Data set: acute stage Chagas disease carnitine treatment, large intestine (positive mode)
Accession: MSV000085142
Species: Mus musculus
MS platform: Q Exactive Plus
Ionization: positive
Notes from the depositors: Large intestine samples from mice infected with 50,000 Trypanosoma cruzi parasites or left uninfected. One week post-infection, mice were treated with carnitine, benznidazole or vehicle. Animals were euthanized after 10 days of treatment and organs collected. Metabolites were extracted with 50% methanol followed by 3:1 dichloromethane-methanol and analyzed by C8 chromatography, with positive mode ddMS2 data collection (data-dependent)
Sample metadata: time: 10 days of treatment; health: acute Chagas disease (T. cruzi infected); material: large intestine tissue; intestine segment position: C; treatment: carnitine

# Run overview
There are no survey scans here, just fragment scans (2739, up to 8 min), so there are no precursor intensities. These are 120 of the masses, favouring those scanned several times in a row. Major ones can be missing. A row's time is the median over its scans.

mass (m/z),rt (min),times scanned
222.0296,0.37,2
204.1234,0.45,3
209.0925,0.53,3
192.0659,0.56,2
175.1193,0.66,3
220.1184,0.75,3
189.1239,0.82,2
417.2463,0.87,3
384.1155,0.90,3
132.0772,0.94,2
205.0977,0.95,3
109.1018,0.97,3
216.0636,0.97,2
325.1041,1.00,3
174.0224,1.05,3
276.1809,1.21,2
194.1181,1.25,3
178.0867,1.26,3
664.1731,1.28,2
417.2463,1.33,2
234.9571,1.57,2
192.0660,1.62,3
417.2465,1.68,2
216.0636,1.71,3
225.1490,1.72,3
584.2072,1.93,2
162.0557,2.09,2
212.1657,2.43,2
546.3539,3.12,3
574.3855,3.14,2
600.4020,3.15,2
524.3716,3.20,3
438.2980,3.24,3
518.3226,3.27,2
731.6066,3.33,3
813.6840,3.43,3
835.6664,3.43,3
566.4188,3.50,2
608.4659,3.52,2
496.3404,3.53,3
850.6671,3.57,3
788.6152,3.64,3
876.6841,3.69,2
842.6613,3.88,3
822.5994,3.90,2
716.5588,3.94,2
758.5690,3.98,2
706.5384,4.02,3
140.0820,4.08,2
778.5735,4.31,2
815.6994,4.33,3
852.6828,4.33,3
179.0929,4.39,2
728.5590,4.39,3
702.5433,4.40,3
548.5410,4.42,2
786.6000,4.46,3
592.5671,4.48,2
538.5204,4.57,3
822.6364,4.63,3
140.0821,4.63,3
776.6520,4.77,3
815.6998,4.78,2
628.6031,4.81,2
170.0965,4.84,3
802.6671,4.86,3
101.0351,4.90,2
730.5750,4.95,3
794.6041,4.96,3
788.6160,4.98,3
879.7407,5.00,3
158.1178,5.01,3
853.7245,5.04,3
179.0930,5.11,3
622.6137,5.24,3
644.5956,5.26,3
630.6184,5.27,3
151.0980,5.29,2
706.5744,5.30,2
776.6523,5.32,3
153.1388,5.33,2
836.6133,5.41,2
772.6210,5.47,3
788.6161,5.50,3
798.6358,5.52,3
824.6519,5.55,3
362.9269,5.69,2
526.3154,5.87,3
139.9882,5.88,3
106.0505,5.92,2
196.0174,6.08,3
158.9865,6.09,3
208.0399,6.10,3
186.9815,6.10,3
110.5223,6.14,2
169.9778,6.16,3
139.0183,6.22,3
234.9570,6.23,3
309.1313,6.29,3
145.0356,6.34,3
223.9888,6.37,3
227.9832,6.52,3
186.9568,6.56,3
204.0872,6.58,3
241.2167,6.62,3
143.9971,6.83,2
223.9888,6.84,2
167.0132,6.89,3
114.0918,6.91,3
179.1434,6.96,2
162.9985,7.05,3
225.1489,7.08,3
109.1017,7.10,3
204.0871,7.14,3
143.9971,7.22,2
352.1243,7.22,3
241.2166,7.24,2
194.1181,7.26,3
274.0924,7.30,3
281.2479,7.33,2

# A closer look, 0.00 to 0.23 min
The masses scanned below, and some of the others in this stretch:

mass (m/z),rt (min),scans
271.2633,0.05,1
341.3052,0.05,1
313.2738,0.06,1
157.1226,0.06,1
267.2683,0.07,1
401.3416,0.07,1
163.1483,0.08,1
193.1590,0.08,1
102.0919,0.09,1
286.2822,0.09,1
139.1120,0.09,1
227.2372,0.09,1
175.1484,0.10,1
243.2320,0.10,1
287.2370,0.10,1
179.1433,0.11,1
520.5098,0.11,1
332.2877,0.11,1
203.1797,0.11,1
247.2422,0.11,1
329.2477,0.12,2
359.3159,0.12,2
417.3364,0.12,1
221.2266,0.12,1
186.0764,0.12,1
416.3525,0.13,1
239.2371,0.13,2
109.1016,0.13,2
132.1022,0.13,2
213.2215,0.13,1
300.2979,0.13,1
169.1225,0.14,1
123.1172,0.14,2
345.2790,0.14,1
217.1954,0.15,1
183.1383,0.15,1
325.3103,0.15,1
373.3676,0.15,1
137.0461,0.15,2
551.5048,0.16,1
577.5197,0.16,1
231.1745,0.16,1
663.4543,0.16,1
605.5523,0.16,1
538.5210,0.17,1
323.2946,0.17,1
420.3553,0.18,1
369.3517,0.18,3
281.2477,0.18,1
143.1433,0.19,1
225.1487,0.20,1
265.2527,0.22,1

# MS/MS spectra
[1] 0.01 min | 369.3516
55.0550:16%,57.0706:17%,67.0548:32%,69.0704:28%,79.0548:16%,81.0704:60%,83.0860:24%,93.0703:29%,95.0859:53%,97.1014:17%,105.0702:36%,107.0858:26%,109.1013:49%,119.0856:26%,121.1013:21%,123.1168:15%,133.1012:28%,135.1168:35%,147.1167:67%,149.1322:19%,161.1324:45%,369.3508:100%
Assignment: Ion formula C27H45+; adduct and structure open. Likely class: Steroids and steroid derivatives.
Fragment ions: 369.3508: C27H45+ (precursor); 161.1324: C12H17+; 149.1322: C11H17+; 147.1167: C11H15+; 135.1168: C10H15+; 133.1012: C10H13+; 123.1168: C9H15+; 121.1013: C9H13+; 119.0856: C9H11+; 109.1013: C8H13+; 107.0858: C8H11+; 105.0702: C8H9+; 97.1014: C7H13+; 95.0859: C7H11+; 93.0703: C7H9+; 83.0860: C6H11+; 81.0704: C6H9+; 79.0548: C6H7+; 69.0704: C5H9+; 67.0548: C5H7+; 57.0706: C4H9+; 55.0550: C4H7+

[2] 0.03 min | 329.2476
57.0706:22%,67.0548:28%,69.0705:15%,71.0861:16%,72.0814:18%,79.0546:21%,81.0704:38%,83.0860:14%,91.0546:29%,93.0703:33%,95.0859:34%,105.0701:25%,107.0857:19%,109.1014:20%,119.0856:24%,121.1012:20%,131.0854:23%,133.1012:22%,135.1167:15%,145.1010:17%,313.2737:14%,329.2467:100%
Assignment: Ion formula C22H33O2+; adduct and structure open.
Fragment ions: 329.2467: C22H33O2+ (precursor); 145.1010: C11H13+; 135.1167: C10H15+; 133.1012: C10H13+; 131.0854: C10H11+; 121.1012: C9H13+; 119.0856: C9H11+; 109.1014: C8H13+; 107.0857: C8H11+; 105.0701: C8H9+; 95.0859: C7H11+; 93.0703: C7H9+; 91.0546: C7H7+; 83.0860: C6H11+; 81.0704: C6H9+; 79.0546: C6H7+; 71.0861: C5H11+; 69.0705: C5H9+; 67.0548: C5H7+; 57.0706: C4H9+

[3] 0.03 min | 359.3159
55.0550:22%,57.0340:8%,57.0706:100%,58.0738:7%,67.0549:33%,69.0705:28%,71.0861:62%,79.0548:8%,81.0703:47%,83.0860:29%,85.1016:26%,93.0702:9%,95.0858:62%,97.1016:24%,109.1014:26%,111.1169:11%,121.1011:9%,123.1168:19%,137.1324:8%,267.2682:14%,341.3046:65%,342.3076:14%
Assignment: Ion C21H43O4+, likely [M+H]+ of C21H42O4; structure open. Likely class: Glycerolipids.
Fragment ions: 341.3046: C21H41O3+ (H2O lost); 267.2682: C18H35O+ (C3H8O3 lost); 137.1324: C10H17+; 123.1168: C9H15+; 121.1011: C9H13+; 111.1169: C8H15+; 109.1014: C8H13+; 97.1016: C7H13+; 95.0858: C7H11+; 93.0702: C7H9+; 85.1016: C6H13+; 83.0860: C6H11+; 81.0703: C6H9+; 79.0548: C6H7+; 71.0861: C5H11+; 69.0705: C5H9+; 67.0549: C5H7+; 57.0706: C4H9+; 57.0340: C3H5O+; 55.0550: C4H7+

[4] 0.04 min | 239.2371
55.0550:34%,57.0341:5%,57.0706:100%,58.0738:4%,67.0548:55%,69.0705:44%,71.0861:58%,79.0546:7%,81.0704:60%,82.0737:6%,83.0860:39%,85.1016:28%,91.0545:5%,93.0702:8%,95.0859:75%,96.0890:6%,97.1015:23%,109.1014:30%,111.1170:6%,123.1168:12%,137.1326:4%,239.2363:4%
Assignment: Ion formula C16H31O+; adduct and structure open.
Fragment ions: 239.2363: C16H31O+ (precursor); 137.1326: C10H17+; 123.1168: C9H15+; 111.1170: C8H15+; 109.1014: C8H13+; 97.1015: C7H13+; 95.0859: C7H11+; 93.0702: C7H9+; 85.1016: C6H13+; 83.0860: C6H11+; 81.0704: C6H9+; 79.0546: C6H7+; 71.0861: C5H11+; 69.0705: C5H9+; 67.0548: C5H7+; 57.0706: C4H9+; 57.0341: C3H5O+; 55.0550: C4H7+

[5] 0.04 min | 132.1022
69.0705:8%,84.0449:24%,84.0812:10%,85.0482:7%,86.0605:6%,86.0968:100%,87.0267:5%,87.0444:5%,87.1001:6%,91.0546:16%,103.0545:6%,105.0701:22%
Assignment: Ion C6H14NO2+, likely [M+H]+ of C6H13NO2; structure open. Likely class: Carboxylic acids and derivatives.
Possible structures for C6H13NO2 [M+H]+ (probability): 0.31 Leucine, CC(C)CC(N)C(=O)O; 0.11 Isoleucine, CCC(C)C(N)C(=O)O; 0.58 other
Fragment ions: 87.0444: C4H7O2+ (C2H7N lost); 86.0968: C5H12N+ (CH2O2 lost); 86.0605: C4H8NO+ (C2H6O lost); 84.0812: C5H10N+ (CH4O2 lost); 84.0449: C4H6NO+; 69.0705: C5H9+ (CH5NO2 lost)

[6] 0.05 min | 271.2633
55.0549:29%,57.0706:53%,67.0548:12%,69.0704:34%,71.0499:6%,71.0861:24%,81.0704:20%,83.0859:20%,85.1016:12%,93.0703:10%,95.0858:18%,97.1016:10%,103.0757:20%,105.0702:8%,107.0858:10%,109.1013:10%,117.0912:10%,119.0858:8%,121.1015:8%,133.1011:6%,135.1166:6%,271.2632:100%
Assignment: Ion C17H35O2+, likely [M+H]+ of C17H34O2; structure open. Likely class: Fatty Acyls.
Possible structures for C17H34O2 [M+H]+ (probability): 0.19 Methyl hexadecanoate, CCCCCCCCCCCCCCCC(=O)OC; 0.81 other
Fragment ions: 271.2632: C17H35O2+ (precursor); 135.1166: C10H15+; 121.1015: C9H13+; 117.0912: C6H13O2+; 109.1013: C8H13+; 107.0858: C8H11+; 103.0757: C5H11O2+; 97.1016: C7H13+; 95.0858: C7H11+; 93.0703: C7H9+; 85.1016: C6H13+; 83.0859: C6H11+; 81.0704: C6H9+; 71.0861: C5H11+; 71.0499: C4H7O+; 69.0704: C5H9+; 67.0548: C5H7+; 57.0706: C4H9+; 55.0549: C4H7+

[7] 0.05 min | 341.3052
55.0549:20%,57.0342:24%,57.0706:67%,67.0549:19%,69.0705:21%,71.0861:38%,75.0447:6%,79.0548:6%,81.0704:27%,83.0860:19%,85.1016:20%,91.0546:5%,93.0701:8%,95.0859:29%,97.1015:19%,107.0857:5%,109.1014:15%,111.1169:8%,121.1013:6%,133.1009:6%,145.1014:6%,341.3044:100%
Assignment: Ion formula C21H41O3+; adduct and structure open. Likely class: Glycerolipids.
Fragment ions: 341.3044: C21H41O3+ (precursor); 145.1014: C11H13+; 133.1009: C10H13+; 121.1013: C9H13+; 111.1169: C8H15+; 109.1014: C8H13+; 107.0857: C8H11+; 97.1015: C7H13+; 95.0859: C7H11+; 93.0701: C7H9+; 91.0546: C7H7+; 85.1016: C6H13+; 83.0860: C6H11+; 81.0704: C6H9+; 79.0548: C6H7+; 75.0447: C3H7O2+; 71.0861: C5H11+; 69.0705: C5H9+; 67.0549: C5H7+; 57.0706: C4H9+; 57.0342: C3H5O+; 55.0549: C4H7+

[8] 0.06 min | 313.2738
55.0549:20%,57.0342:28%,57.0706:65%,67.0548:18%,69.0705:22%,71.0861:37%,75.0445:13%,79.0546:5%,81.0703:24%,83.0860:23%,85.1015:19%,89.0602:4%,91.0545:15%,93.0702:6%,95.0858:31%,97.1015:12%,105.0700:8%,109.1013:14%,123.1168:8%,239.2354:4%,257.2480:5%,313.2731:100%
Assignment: Ion formula C19H37O3+; adduct and structure open. Likely class: Glycerolipids.
Fragment ions: 313.2731: C19H37O3+ (precursor); 257.2480: C16H33O2+ (C3H4O lost); 123.1168: C9H15+; 109.1013: C8H13+; 105.0700: C8H9+; 97.1015: C7H13+; 95.0858: C7H11+; 93.0702: C7H9+; 91.0545: C7H7+; 85.1015: C6H13+; 83.0860: C6H11+; 81.0703: C6H9+; 79.0546: C6H7+; 75.0445: C3H7O2+; 71.0861: C5H11+; 69.0705: C5H9+; 67.0548: C5H7+; 57.0706: C4H9+; 57.0342: C3H5O+; 55.0549: C4H7+

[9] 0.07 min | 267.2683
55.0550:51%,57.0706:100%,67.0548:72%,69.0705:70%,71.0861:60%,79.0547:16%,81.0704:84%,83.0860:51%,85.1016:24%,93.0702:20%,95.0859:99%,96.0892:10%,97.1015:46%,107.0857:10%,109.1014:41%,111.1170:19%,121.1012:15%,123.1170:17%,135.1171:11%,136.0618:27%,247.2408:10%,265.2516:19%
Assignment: Ion C18H35O+, likely [M+H]+ of C18H34O; structure open.
Possible structures for C18H34O [M+H]+ (probability): 0.05 octadec-1-yn-3-ol, C#CC(O)CCCCCCCCCCCCCCC; 0.05 octadec-1-en-5-one, C=CCCC(=O)CCCCCCCCCCCCC; 0.04 octadec-17-en-6-one, C=CCCCCCCCCCCC(=O)CCCCC; 0.86 other
Fragment ions: 135.1171: C10H15+; 123.1170: C9H15+; 121.1012: C9H13+; 111.1170: C8H15+; 109.1014: C8H13+; 107.0857: C8H11+; 97.1015: C7H13+; 95.0859: C7H11+; 93.0702: C7H9+; 85.1016: C6H13+; 83.0860: C6H11+; 81.0704: C6H9+; 79.0547: C6H7+; 71.0861: C5H11+; 69.0705: C5H9+; 67.0548: C5H7+; 57.0706: C4H9+; 55.0550: C4H7+

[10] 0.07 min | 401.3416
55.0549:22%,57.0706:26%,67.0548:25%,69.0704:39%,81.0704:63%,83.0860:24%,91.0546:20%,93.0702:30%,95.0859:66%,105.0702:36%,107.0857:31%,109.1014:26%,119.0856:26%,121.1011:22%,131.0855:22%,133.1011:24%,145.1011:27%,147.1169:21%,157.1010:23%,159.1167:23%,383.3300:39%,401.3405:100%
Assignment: Ion formula C27H45O2+; adduct and structure open.
Fragment ions: 401.3405: C27H45O2+ (precursor); 159.1167: C12H15+; 157.1010: C12H13+; 147.1169: C11H15+; 145.1011: C11H13+; 133.1011: C10H13+; 131.0855: C10H11+; 121.1011: C9H13+; 119.0856: C9H11+; 109.1014: C8H13+; 107.0857: C8H11+; 105.0702: C8H9+; 95.0859: C7H11+; 93.0702: C7H9+; 91.0546: C7H7+; 83.0860: C6H11+; 81.0704: C6H9+; 69.0704: C5H9+; 67.0548: C5H7+; 57.0706: C4H9+; 55.0549: C4H7+

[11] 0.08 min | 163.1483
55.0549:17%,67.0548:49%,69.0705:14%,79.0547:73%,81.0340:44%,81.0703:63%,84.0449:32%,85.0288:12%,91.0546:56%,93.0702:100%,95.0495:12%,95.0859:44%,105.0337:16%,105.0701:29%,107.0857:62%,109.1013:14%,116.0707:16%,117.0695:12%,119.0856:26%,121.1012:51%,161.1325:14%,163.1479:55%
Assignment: Ion formula C12H19+; adduct and structure open.
Fragment ions: 163.1479: C12H19+ (precursor); 121.1012: C9H13+ (C3H6 lost); 119.0856: C9H11+ (C3H8 lost); 109.1013: C8H13+ (C4H6 lost); 107.0857: C8H11+ (C4H8 lost); 105.0701: C8H9+ (C4H10 lost); 95.0859: C7H11+ (C5H8 lost); 93.0702: C7H9+ (C5H10 lost); 91.0546: C7H7+ (C5H12 lost); 81.0703: C6H9+ (C6H10 lost); 79.0547: C6H7+ (C6H12 lost); 69.0705: C5H9+ (C7H10 lost); 67.0548: C5H7+ (C7H12 lost); 55.0549: C4H7+

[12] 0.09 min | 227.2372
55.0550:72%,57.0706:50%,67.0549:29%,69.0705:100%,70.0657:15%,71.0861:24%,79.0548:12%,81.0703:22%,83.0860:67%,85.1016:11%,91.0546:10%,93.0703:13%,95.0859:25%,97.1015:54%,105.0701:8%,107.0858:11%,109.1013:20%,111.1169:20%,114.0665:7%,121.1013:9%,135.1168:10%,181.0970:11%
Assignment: C15H31O+ fits the precursor's mass; [M+H]+ of C15H30O. Structure not assigned.
Fragment ions: 111.1169: C8H15+; 109.1013: C8H13+; 97.1015: C7H13+; 95.0859: C7H11+; 85.1016: C6H13+; 83.0860: C6H11+; 81.0703: C6H9+; 71.0861: C5H11+; 69.0705: C5H9+; 67.0549: C5H7+; 57.0706: C4H9+; 55.0550: C4H7+

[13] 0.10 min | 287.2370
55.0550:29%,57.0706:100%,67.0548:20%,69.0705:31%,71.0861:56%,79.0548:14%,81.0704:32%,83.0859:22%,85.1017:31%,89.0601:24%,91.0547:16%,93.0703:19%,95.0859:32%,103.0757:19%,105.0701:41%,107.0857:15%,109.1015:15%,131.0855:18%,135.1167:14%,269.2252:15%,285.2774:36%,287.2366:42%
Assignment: Ion formula C20H31O+; adduct and structure open. Possibly formed in the source.
Fragment ions: 287.2366: C20H31O+ (precursor); 135.1167: C10H15+; 131.0855: C10H11+; 109.1015: C8H13+; 107.0857: C8H11+; 105.0701: C8H9+; 95.0859: C7H11+; 93.0703: C7H9+; 91.0547: C7H7+; 85.1017: C6H13+; 83.0859: C6H11+; 81.0704: C6H9+; 79.0548: C6H7+; 71.0861: C5H11+; 69.0705: C5H9+; 67.0548: C5H7+; 57.0706: C4H9+; 55.0550: C4H7+

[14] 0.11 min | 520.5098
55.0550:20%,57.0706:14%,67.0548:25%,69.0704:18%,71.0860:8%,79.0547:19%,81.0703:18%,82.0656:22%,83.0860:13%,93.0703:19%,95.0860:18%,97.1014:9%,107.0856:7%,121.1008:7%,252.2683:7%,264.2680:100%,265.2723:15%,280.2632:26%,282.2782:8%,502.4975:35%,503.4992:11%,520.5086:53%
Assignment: ceramide; Cer 18:1;O2/16:0; C34H67NO3; [M+H-H2O]+. Double-bond positions are not determined.
Fragment ions: 520.5086: C34H66NO2+ (precursor); 502.4975: C34H64NO+ (H2O lost); 280.2632: C18H34NO+; 252.2683: C17H34N+; 121.1008: C9H13+; 107.0856: C8H11+; 97.1014: C7H13+; 95.0860: C7H11+; 93.0703: C7H9+; 83.0860: C6H11+; 82.0656: C5H8N+; 81.0703: C6H9+; 79.0547: C6H7+; 71.0860: C5H11+; 69.0704: C5H9+; 67.0548: C5H7+; 57.0706: C4H9+; 55.0550: C4H7+

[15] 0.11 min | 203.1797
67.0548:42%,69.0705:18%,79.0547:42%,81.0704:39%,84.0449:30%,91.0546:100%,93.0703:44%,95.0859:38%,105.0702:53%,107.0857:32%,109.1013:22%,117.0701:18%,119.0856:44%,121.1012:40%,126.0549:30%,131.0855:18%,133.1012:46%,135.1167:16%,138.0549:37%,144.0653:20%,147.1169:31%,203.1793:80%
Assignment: Ion formula C15H23+; adduct and structure open.
Fragment ions: 203.1793: C15H23+ (precursor); 147.1169: C11H15+ (C4H8 lost); 135.1167: C10H15+ (C5H8 lost); 133.1012: C10H13+ (C5H10 lost); 131.0855: C10H11+ (C5H12 lost); 121.1012: C9H13+ (C6H10 lost); 119.0856: C9H11+ (C6H12 lost); 117.0701: C9H9+ (C6H14 lost); 109.1013: C8H13+ (C7H10 lost); 107.0857: C8H11+ (C7H12 lost); 105.0702: C8H9+ (C7H14 lost); 95.0859: C7H11+; 93.0703: C7H9+; 91.0546: C7H7+; 81.0704: C6H9+; 79.0547: C6H7+; 69.0705: C5H9+; 67.0548: C5H7+

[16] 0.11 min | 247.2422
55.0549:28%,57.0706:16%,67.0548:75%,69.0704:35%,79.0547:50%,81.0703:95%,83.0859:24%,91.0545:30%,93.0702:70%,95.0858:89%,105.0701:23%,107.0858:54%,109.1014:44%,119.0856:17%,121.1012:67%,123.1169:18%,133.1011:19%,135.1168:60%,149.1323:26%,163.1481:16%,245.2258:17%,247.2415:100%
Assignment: Ion formula C18H31+; adduct and structure open.
Fragment ions: 247.2415: C18H31+ (precursor); 163.1481: C12H19+ (C6H12 lost); 149.1323: C11H17+ (C7H14 lost); 135.1168: C10H15+; 133.1011: C10H13+; 123.1169: C9H15+; 121.1012: C9H13+; 119.0856: C9H11+; 109.1014: C8H13+; 107.0858: C8H11+; 105.0701: C8H9+; 95.0858: C7H11+; 93.0702: C7H9+; 91.0545: C7H7+; 83.0859: C6H11+; 81.0703: C6H9+; 79.0547: C6H7+; 69.0704: C5H9+; 67.0548: C5H7+; 57.0706: C4H9+; 55.0549: C4H7+

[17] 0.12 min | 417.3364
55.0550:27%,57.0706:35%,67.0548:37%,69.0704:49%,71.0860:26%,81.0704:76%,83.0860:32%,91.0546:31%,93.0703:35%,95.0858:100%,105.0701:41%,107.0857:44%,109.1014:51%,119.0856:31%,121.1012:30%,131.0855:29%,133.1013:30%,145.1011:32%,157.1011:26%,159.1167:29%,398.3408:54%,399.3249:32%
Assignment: Ion formula C27H45O3+; adduct and structure open.
Fragment ions: 159.1167: C12H15+; 157.1011: C12H13+; 145.1011: C11H13+; 133.1013: C10H13+; 131.0855: C10H11+; 121.1012: C9H13+; 119.0856: C9H11+; 109.1014: C8H13+; 107.0857: C8H11+; 105.0701: C8H9+; 95.0858: C7H11+; 93.0703: C7H9+; 91.0546: C7H7+; 83.0860: C6H11+; 81.0704: C6H9+; 71.0860: C5H11+; 69.0704: C5H9+; 67.0548: C5H7+; 57.0706: C4H9+; 55.0550: C4H7+

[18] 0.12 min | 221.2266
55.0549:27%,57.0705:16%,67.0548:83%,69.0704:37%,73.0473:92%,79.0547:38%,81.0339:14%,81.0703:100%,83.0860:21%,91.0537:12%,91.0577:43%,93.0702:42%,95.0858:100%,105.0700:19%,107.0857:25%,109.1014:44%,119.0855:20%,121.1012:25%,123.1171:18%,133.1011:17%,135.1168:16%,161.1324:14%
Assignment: Ion formula C16H29+; adduct and structure open.
Fragment ions: 135.1168: C10H15+ (C6H14 lost); 123.1171: C9H15+ (C7H14 lost); 121.1012: C9H13+; 109.1014: C8H13+; 107.0857: C8H11+; 95.0858: C7H11+; 93.0702: C7H9+; 83.0860: C6H11+; 81.0703: C6H9+; 79.0547: C6H7+; 69.0704: C5H9+; 67.0548: C5H7+; 57.0705: C4H9+; 55.0549: C4H7+

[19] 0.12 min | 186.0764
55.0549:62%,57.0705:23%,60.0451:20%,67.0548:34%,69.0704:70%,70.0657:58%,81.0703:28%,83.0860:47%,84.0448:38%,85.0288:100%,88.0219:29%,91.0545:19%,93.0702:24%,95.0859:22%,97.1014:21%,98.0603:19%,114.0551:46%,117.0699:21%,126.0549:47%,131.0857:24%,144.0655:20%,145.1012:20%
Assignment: Ion formula C8H12NO4+; adduct and structure open.
Fragment ions: 144.0655: C6H10NO3+ (C2H2O lost); 126.0549: C6H8NO2+ (C2H4O2 lost); 114.0551: C5H8NO2+ (C3H4O2 lost); 98.0603: C5H8NO+ (C3H4O3 lost); 95.0859: C7H11+ (CHNO4 lost); 93.0702: C7H9+ (CH3NO4 lost); 91.0545: C7H7+ (CH5NO4 lost); 85.0288: C4H5O2+; 84.0448: C4H6NO+; 83.0860: C6H11+; 81.0703: C6H9+; 70.0657: C4H8N+; 69.0704: C5H9+; 67.0548: C5H7+; 60.0451: C2H6NO+; 57.0705: C4H9+; 55.0549: C4H7+

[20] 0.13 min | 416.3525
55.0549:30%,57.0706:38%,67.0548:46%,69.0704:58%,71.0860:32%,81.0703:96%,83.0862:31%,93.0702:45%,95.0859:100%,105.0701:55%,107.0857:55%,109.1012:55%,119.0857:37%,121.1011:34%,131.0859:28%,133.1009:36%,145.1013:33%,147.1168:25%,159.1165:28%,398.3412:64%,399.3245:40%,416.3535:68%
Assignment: Ion formula C27H46NO2+; adduct and structure open.
Fragment ions: 416.3535: C27H46NO2+ (precursor); 398.3412: C27H44NO+ (H2O lost); 159.1165: C12H15+; 147.1168: C11H15+; 145.1013: C11H13+; 133.1009: C10H13+; 131.0859: C10H11+; 121.1011: C9H13+; 119.0857: C9H11+; 109.1012: C8H13+; 107.0857: C8H11+; 105.0701: C8H9+; 95.0859: C7H11+; 93.0702: C7H9+; 83.0862: C6H11+; 81.0703: C6H9+; 71.0860: C5H11+; 69.0704: C5H9+; 67.0548: C5H7+; 57.0706: C4H9+; 55.0549: C4H7+

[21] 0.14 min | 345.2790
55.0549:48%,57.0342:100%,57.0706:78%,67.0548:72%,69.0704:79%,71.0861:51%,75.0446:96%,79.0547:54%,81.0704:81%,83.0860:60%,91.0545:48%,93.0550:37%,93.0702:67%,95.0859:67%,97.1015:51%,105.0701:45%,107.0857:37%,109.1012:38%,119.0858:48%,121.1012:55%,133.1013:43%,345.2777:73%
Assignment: Best ion formula, uncertain: C23H37O2+.
Fragment ions: 345.2777: C23H37O2+ (precursor); 133.1013: C10H13+; 121.1012: C9H13+; 119.0858: C9H11+; 109.1012: C8H13+; 107.0857: C8H11+; 105.0701: C8H9+; 97.1015: C7H13+; 95.0859: C7H11+; 93.0702: C7H9+; 91.0545: C7H7+; 83.0860: C6H11+; 81.0704: C6H9+; 79.0547: C6H7+; 75.0446: C3H7O2+; 71.0861: C5H11+; 69.0704: C5H9+; 67.0548: C5H7+; 57.0706: C4H9+; 57.0342: C3H5O+; 55.0549: C4H7+

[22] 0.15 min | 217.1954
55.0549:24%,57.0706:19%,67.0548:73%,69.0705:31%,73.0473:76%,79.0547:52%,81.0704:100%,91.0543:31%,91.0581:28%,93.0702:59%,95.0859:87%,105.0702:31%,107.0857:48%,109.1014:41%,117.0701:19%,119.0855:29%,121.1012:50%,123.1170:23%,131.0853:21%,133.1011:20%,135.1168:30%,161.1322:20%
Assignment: Ion formula C16H25+; adduct and structure open.
Fragment ions: 161.1322: C12H17+ (C4H8 lost); 135.1168: C10H15+ (C6H10 lost); 133.1011: C10H13+ (C6H12 lost); 131.0853: C10H11+ (C6H14 lost); 123.1170: C9H15+ (C7H10 lost); 121.1012: C9H13+ (C7H12 lost); 119.0855: C9H11+ (C7H14 lost); 117.0701: C9H9+; 109.1014: C8H13+; 107.0857: C8H11+; 105.0702: C8H9+; 95.0859: C7H11+; 93.0702: C7H9+; 91.0543: C7H7+; 81.0704: C6H9+; 79.0547: C6H7+; 69.0705: C5H9+; 67.0548: C5H7+; 57.0706: C4H9+; 55.0549: C4H7+

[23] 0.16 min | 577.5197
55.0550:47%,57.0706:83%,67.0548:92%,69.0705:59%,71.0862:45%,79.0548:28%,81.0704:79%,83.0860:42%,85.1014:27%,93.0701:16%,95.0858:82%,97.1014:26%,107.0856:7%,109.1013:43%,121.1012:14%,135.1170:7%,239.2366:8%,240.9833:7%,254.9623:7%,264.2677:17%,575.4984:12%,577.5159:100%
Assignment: DG 34:1, C37H70O5, [M+H-H2O]+ (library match).
Fragment ions: 577.5159: C37H69O4+ (precursor); 239.2366: C16H31O+; 135.1170: C10H15+; 121.1012: C9H13+; 109.1013: C8H13+; 107.0856: C8H11+; 97.1014: C7H13+; 95.0858: C7H11+; 93.0701: C7H9+; 85.1014: C6H13+; 83.0860: C6H11+; 81.0704: C6H9+; 79.0548: C6H7+; 71.0862: C5H11+; 69.0705: C5H9+; 67.0548: C5H7+; 57.0706: C4H9+; 55.0550: C4H7+

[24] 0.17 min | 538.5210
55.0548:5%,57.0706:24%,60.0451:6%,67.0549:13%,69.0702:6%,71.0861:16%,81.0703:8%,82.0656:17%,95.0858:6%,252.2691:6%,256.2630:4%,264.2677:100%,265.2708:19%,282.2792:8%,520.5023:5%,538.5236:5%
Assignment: Fragments are those of a ceramide. Mass fits Cer 18:1;O2/16:0, C34H67NO3, as [M+H]+. Double-bond positions are not determined.
Fragment ions: 538.5236: C34H68NO3+ (precursor); 282.2792: C18H36NO+; 256.2630: C16H34NO+; 252.2691: C17H34N+; 95.0858: C7H11+; 82.0656: C5H8N+; 81.0703: C6H9+; 71.0861: C5H11+; 69.0702: C5H9+; 67.0549: C5H7+; 60.0451: C2H6NO+; 57.0706: C4H9+; 55.0548: C4H7+

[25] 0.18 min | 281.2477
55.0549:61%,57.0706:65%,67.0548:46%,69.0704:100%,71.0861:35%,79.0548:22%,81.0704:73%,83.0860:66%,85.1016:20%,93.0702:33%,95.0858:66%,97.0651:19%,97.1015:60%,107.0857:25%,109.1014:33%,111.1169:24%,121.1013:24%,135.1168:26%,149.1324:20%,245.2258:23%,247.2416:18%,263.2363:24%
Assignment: Ion formula C18H33O2+; adduct and structure open.
Fragment ions: 149.1324: C11H17+; 135.1168: C10H15+; 121.1013: C9H13+; 111.1169: C8H15+; 109.1014: C8H13+; 107.0857: C8H11+; 97.1015: C7H13+; 97.0651: C6H9O+; 95.0858: C7H11+; 93.0702: C7H9+; 85.1016: C6H13+; 83.0860: C6H11+; 81.0704: C6H9+; 79.0548: C6H7+; 71.0861: C5H11+; 69.0704: C5H9+; 67.0548: C5H7+; 57.0706: C4H9+; 55.0549: C4H7+

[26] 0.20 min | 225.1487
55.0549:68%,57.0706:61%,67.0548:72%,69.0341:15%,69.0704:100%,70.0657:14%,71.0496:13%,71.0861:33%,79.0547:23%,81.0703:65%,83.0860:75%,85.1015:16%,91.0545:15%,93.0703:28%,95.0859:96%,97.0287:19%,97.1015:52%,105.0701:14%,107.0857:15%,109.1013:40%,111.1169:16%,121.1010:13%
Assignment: The ion is best explained as C13H21O3+.
Fragment ions: 121.1010: C9H13+; 111.1169: C8H15+; 109.1013: C8H13+; 107.0857: C8H11+; 105.0701: C8H9+; 97.1015: C7H13+; 97.0287: C5H5O2+; 95.0859: C7H11+; 93.0703: C7H9+; 91.0545: C7H7+; 85.1015: C6H13+; 83.0860: C6H11+; 81.0703: C6H9+; 79.0547: C6H7+; 71.0861: C5H11+; 71.0496: C4H7O+; 69.0704: C5H9+; 69.0341: C4H5O+; 67.0548: C5H7+; 57.0706: C4H9+; 55.0549: C4H7+

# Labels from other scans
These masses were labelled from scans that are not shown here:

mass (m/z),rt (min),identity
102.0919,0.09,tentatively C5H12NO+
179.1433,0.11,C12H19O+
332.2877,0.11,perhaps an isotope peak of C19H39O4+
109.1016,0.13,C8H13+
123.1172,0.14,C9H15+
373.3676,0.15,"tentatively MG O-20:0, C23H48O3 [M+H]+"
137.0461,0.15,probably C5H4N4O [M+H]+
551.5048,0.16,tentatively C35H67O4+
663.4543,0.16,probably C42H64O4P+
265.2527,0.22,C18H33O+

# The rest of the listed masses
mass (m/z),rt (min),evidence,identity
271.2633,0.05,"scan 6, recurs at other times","probably C17H34O2 [M+H]+ (perhaps background, or a peak's tail)"
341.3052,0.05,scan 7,C21H41O3+
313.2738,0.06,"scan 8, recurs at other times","C19H37O3+ (perhaps background, or a peak's tail)"
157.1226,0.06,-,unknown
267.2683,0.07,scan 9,probably C18H34O [M+H]+
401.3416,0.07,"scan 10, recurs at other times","C27H45O2+ (perhaps background, or a peak's tail)"
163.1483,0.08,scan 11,C12H19+
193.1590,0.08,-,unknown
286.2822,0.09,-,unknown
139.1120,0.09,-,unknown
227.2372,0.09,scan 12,probably C15H30O [M+H]+
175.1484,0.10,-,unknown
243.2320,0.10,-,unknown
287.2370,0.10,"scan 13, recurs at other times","C20H31O+ (perhaps background, or a peak's tail)"
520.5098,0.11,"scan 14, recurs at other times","Cer 18:1;O2/16:0, C34H67NO3 [M+H-H2O]+ (perhaps background, or a peak's tail)"
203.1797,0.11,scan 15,C15H23+
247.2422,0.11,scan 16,C18H31+
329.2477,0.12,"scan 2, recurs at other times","C22H33O2+ (perhaps background, or a peak's tail)"
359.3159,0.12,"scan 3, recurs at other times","probably C21H42O4 [M+H]+ (perhaps background, or a peak's tail)"
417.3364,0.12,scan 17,C27H45O3+
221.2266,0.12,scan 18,C16H29+
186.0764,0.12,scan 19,C8H12NO4+
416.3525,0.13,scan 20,C27H46NO2+
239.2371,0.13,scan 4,C16H31O+
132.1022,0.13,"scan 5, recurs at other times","probably C6H13NO2 [M+H]+ (perhaps background, or a peak's tail)"
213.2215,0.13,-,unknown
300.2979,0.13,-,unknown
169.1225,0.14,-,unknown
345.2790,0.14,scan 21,tentatively C23H37O2+
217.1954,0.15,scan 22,C16H25+
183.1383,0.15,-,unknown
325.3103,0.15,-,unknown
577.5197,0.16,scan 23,"putatively DG 34:1, C37H70O5 [M+H-H2O]+"
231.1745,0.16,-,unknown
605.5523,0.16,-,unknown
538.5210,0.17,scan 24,"Cer 18:1;O2/16:0, C34H67NO3 [M+H]+"
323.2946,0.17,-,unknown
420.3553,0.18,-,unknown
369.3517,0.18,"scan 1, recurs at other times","C27H45+ (perhaps background, or a peak's tail)"
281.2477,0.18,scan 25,C18H33O2+
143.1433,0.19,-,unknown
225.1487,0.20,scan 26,C13H21O3+